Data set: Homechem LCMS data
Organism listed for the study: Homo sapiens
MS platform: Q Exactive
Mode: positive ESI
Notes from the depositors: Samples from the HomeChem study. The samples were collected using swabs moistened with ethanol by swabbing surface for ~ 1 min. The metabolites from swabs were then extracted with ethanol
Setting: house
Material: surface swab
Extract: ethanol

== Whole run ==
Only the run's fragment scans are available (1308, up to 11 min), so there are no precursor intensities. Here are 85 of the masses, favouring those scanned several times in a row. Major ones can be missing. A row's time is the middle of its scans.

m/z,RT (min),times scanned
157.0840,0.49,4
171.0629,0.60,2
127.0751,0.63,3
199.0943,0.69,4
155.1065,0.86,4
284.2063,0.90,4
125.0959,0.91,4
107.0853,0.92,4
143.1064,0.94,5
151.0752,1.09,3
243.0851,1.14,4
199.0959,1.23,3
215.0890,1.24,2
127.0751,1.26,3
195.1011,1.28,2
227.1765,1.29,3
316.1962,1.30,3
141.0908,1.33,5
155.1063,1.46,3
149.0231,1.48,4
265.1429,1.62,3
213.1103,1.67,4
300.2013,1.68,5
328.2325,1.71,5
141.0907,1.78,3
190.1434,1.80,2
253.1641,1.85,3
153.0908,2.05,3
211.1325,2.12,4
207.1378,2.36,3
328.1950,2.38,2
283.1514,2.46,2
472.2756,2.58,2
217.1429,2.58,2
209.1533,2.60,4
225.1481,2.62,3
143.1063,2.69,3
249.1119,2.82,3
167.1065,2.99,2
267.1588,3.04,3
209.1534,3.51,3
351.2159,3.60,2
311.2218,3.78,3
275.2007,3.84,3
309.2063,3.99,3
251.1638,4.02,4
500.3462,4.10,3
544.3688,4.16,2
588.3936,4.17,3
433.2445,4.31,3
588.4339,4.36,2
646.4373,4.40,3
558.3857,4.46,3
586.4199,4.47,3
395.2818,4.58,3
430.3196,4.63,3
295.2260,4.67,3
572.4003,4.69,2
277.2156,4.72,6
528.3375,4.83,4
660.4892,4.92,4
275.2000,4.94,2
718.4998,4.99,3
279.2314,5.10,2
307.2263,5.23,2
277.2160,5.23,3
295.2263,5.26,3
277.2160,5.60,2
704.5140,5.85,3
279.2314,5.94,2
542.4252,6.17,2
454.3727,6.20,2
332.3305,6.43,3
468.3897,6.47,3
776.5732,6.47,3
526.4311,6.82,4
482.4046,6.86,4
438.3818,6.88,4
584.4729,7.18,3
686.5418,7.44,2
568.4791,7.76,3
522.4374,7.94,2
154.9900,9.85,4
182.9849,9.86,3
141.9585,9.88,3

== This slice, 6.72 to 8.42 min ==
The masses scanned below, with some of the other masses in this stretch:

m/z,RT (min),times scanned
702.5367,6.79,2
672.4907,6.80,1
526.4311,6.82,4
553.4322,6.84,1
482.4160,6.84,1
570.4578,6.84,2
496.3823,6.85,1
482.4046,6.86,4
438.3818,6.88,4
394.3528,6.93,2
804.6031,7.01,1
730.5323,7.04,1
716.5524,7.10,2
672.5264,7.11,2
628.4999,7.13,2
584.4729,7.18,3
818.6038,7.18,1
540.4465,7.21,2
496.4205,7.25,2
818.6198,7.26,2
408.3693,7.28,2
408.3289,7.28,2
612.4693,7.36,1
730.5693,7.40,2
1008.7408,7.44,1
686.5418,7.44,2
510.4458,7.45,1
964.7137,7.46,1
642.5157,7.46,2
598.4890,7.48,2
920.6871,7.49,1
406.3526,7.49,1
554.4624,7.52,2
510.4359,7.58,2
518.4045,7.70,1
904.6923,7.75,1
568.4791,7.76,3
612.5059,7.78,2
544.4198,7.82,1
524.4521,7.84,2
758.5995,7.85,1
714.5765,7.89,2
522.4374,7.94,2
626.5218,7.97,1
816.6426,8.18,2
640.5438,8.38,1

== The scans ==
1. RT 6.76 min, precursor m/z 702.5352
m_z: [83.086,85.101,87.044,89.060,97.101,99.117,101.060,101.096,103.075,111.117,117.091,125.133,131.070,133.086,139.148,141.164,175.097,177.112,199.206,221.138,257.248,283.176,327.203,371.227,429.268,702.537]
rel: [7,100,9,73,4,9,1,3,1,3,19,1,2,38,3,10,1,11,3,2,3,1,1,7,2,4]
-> Ion C35H76NO12+, likely [M+NH4]+ of C35H72O12; structure open. Confidence 0.78.
Ranked candidates for C35H72O12 [M+NH4]+: CCCCCCCCCCCCCOCCOCCOCCOCCOCCOCCOCCOCCOCCOCCOCCO: 47% | CC(C)CCCCCCCCCCOCCOCCOCCOCCOCCOCCOCCOCCOCCOCCOCCO: 4% | something else: 49%

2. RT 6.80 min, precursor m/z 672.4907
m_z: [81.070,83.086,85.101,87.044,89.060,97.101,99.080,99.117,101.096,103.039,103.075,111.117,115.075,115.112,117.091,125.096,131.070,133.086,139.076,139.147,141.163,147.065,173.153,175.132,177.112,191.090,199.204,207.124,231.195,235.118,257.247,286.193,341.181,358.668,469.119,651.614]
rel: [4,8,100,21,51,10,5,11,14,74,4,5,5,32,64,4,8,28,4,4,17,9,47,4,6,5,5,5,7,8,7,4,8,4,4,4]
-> Ion formula probably C33H70NO12+. This spectrum alone may not be enough to confirm it. Confidence 0.64.

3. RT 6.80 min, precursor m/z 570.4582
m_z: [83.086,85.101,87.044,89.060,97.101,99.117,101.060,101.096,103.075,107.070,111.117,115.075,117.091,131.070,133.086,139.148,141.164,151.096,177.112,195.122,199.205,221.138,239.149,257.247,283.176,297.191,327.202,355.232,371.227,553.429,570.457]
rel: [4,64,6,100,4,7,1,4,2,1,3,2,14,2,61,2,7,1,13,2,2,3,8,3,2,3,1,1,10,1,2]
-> Ion C29H64NO9+, likely [M+NH4]+ of C29H60O9; structure open. Confidence 0.97. Likely class: Organooxygen compounds.
Ranked candidates for C29H60O9 [M+NH4]+: CCCCCCCCCCCCCOCCOCCOCCOCCOCCOCCOCCOCCO: 24% | CCCCCCCCCCCCOCCOCCOCCOCCOCCOCCOCCOCCOC: 4% | CC(C)CCCCCCCCCCOCCOCCOCCOCCOCCOCCOCCOCCO: 3% | something else: 69%

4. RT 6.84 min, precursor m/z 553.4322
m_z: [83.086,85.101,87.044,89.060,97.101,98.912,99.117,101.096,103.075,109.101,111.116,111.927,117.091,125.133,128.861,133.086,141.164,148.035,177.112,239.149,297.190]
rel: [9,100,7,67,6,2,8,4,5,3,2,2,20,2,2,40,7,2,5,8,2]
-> Comes out with scan 3, and the two masses fit one molecule, C29H60O9, as [M+NH4]+ there and [M+H]+ here. So this ion is probably C29H61O9+.

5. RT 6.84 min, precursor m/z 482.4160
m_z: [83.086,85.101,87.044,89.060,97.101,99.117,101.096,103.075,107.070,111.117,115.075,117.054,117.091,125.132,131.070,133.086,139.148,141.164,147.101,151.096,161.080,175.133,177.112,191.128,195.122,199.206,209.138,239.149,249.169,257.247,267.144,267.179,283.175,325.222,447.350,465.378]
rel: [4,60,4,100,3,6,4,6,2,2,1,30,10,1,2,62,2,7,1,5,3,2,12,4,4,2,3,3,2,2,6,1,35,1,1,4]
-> By mass alone: 141.164 C10H21+, 117.091 C6H13O2+, 117.054 C5H9O3+, 89.060 C4H9O2+, 85.101 C6H13+. Possible markers: 89.060 (polyethylene glycol unit). Formula: undetermined. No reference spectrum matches.

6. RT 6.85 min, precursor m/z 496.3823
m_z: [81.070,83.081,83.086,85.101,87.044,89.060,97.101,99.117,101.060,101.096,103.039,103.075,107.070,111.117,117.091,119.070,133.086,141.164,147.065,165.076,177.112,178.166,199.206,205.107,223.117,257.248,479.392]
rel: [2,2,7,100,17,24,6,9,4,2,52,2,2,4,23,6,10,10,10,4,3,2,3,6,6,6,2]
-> Ion formula probably C25H54NO8+. A better scan would help confirm this. Confidence 0.56.
Ranked candidates for C25H50O8 [M+NH4]+: CCCCCCCCCCCC(=O)OCCOCCOCCOCCOCCOCCOC: 35% | something else: 65%

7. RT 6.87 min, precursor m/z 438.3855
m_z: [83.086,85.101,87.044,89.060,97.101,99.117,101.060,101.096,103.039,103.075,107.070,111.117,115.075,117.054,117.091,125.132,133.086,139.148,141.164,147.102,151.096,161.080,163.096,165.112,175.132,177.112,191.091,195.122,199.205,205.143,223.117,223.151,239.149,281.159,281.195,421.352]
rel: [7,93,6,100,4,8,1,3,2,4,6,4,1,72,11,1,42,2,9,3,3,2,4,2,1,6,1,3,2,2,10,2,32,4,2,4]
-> By mass alone: 141.164 C10H21+, 117.091 C6H13O2+, 117.054 C5H9O3+, 89.060 C4H9O2+, 85.101 C6H13+. Possible markers: 89.060 (polyethylene glycol unit). Formula: undetermined. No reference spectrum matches.

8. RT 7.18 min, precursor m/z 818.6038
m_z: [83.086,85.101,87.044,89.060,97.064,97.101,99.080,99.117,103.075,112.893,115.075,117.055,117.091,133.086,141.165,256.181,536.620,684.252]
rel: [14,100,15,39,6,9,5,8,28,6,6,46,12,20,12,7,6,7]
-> By mass alone: 117.055 C5H9O3+, 103.075 C5H11O2+, 89.060 C4H9O2+, 87.044 C4H7O2+, 85.101 C6H13+. Possible markers: 89.060 (polyethylene glycol unit). Formula: undetermined. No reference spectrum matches.

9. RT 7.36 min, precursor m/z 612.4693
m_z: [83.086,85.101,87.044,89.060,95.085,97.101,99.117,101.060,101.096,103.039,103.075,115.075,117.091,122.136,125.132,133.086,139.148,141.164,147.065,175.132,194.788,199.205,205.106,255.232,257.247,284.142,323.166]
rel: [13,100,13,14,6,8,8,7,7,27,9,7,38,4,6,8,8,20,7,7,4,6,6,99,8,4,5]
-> By mass alone: 141.164 C10H21+, 117.091 C6H13O2+, 103.039 C4H7O3+, 89.060 C4H9O2+, 85.101 C6H13+. Formula: undetermined. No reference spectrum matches.

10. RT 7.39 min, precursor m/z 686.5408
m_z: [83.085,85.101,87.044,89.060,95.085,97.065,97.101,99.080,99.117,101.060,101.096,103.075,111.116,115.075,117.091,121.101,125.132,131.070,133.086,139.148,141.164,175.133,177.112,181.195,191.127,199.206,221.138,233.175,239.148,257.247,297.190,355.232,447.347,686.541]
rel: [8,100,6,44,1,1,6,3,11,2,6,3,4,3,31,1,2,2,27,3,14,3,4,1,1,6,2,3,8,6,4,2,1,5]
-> [M+NH4]+ of C35H72O11; a weak lead is CCCCCCCCCCCCCCCOCCOCCOCCOCCOCCOCCOCCOCCOCCOCCO or something close to it. Confidence 0.57. Likely class: Organooxygen compounds.

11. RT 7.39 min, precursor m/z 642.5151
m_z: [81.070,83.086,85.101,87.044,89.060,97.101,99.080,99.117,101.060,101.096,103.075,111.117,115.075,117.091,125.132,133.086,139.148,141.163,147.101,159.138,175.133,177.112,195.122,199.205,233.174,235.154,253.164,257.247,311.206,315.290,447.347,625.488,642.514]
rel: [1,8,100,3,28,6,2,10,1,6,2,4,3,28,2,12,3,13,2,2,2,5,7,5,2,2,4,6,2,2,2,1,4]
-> Ion C33H72NO10+, likely [M+NH4]+ of C33H68O10; structure open. Confidence 0.80. Likely class: Organooxygen compounds.
Ranked candidates for C33H68O10 [M+NH4]+: CCCCCCCCCCOCC(C)OCC(C)OCC(C)OCC(C)OCC(C)OCCOCCOCCOCCO (in silico): 19% | something else: 81%

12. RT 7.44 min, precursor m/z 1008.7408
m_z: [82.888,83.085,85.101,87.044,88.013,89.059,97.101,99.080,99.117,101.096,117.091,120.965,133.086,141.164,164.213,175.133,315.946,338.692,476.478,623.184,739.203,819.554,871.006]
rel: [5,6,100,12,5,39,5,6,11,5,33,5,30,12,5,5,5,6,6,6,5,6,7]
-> Ion formula probably C50H106NO18+. A better scan would help confirm this. Confidence 0.70.
Ranked candidates for C50H102O18 [M+NH4]+: CCCCCCCCCCCCCCCCOCCOCCOCCOCCOCCOCCOCCOCCOCCOCCOCCOCCOCCOCCOCCOCCOCCO: 35% | something else: 65%

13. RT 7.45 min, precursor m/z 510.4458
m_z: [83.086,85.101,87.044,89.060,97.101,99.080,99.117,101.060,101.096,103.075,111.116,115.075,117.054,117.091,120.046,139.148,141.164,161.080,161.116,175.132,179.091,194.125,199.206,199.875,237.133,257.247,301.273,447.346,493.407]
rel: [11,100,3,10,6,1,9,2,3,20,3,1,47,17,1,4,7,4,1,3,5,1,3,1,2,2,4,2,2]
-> By mass alone: 117.091 C6H13O2+, 117.054 C5H9O3+, 103.075 C5H11O2+, 85.101 C6H13+, 83.086 C6H11+. Formula: undetermined. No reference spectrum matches.

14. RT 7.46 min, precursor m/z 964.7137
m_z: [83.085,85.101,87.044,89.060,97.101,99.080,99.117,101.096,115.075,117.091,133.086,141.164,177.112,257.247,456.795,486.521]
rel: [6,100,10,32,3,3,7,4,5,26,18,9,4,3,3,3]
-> Ion C48H102NO17+, likely [M+NH4]+ of C48H98O17; structure open. Confidence 0.80. Likely class: Organooxygen compounds.
Ranked candidates for C48H98O17 [M+NH4]+: CCCCCCCCCCOCC(C)OCC(C)OCC(C)OCC(C)OCC(C)OCC(C)OCCOCCOCCOCCOCCOCCOCCOCCOCCOCCO (in silico): 19% | something else: 81%

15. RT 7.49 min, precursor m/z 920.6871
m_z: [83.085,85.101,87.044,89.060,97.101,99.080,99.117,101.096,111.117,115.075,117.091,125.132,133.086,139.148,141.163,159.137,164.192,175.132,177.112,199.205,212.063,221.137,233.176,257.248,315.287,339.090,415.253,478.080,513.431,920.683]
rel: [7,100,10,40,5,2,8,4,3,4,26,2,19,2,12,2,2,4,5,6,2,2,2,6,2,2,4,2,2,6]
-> Ion formula probably C46H98NO16+. Confidence 0.57.
Ranked candidates for C46H94O16 [M+NH4]+: CCCCCCCCCCOCC(C)OCC(C)OCC(C)OCC(C)OCC(C)OCC(C)OCCOCCOCCOCCOCCOCCOCCOCCOCCO (in silico): 16% | something else: 84%

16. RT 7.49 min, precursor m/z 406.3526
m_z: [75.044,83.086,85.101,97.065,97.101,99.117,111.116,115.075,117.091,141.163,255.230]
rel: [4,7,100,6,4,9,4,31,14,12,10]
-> Ion C22H48NO5+, likely [M+NH4]+ of C22H44O5; structure open. Confidence 0.80.

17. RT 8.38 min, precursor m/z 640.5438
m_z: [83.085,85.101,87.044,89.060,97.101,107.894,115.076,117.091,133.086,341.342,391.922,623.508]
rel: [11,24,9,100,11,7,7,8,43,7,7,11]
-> By mass alone: 97.101 C7H13+, 89.060 C4H9O2+, 87.044 C4H7O2+, 85.101 C6H13+, 83.085 C6H11+. Possible markers: 89.060 (polyethylene glycol unit). Formula: undetermined. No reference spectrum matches.

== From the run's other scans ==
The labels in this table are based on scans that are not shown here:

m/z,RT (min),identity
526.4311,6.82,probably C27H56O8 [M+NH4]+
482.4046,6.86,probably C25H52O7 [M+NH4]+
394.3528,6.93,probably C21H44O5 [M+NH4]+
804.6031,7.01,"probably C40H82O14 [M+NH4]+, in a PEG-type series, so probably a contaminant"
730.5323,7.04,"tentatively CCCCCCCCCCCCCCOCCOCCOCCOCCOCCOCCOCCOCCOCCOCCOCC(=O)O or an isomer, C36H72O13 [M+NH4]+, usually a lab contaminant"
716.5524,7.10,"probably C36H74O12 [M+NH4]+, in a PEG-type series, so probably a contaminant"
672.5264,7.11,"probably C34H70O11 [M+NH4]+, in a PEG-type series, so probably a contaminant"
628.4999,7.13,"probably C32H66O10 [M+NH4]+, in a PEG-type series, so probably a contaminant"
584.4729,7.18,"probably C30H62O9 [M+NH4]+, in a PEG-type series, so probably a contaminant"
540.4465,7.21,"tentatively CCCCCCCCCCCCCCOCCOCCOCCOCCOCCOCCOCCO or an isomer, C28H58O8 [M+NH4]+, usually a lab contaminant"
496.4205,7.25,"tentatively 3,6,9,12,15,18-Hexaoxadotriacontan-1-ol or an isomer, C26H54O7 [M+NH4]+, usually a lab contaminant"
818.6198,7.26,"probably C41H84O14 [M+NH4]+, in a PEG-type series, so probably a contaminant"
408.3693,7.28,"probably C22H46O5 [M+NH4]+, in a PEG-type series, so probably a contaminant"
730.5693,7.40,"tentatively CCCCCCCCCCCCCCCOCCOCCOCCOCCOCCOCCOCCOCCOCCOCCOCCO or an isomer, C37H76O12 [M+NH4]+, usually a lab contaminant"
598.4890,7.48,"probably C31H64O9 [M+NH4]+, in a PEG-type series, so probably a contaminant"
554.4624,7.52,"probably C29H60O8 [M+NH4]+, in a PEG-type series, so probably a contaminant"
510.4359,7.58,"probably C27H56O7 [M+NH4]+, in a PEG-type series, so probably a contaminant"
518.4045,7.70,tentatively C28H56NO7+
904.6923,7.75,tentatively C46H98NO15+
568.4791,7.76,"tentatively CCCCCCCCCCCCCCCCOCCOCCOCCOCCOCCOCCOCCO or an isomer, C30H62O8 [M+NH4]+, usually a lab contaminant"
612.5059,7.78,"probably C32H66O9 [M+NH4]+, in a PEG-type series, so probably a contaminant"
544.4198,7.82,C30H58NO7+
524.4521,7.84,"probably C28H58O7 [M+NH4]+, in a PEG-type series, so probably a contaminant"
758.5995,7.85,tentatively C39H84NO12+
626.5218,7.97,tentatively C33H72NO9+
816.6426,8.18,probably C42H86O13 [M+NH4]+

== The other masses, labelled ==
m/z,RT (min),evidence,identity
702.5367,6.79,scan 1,probably C35H72O12 [M+NH4]+
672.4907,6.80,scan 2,tentatively C33H70NO12+
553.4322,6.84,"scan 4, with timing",probably [M+H]+ of the molecule that gives 570.4578 (C29H60O9)
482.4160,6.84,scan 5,unknown
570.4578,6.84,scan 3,probably C29H60O9 [M+NH4]+
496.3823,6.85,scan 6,tentatively C25H54NO8+
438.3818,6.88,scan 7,unknown
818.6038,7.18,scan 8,unknown
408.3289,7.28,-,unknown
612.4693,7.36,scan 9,unknown
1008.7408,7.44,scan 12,"tentatively C50H106NO18+, in a PEG-type series, so probably a contaminant"
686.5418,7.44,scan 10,"tentatively CCCCCCCCCCCCCCCOCCOCCOCCOCCOCCOCCOCCOCCOCCOCCO or an isomer, C35H72O11 [M+NH4]+, usually a lab contaminant"
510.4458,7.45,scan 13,unknown
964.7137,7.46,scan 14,"probably C48H98O17 [M+NH4]+, in a PEG-type series, so probably a contaminant"
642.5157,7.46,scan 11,"probably C33H68O10 [M+NH4]+, in a PEG-type series, so probably a contaminant"
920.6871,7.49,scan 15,"tentatively C46H98NO16+, in a PEG-type series, so probably a contaminant"
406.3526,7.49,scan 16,probably C22H44O5 [M+NH4]+
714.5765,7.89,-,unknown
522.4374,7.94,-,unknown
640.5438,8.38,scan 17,unknown

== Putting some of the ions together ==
- At 6.84 min, 2 masses probably come from one molecule, C29H60O9: 570.4578 [M+NH4]+ and 553.4322 [M+H]+.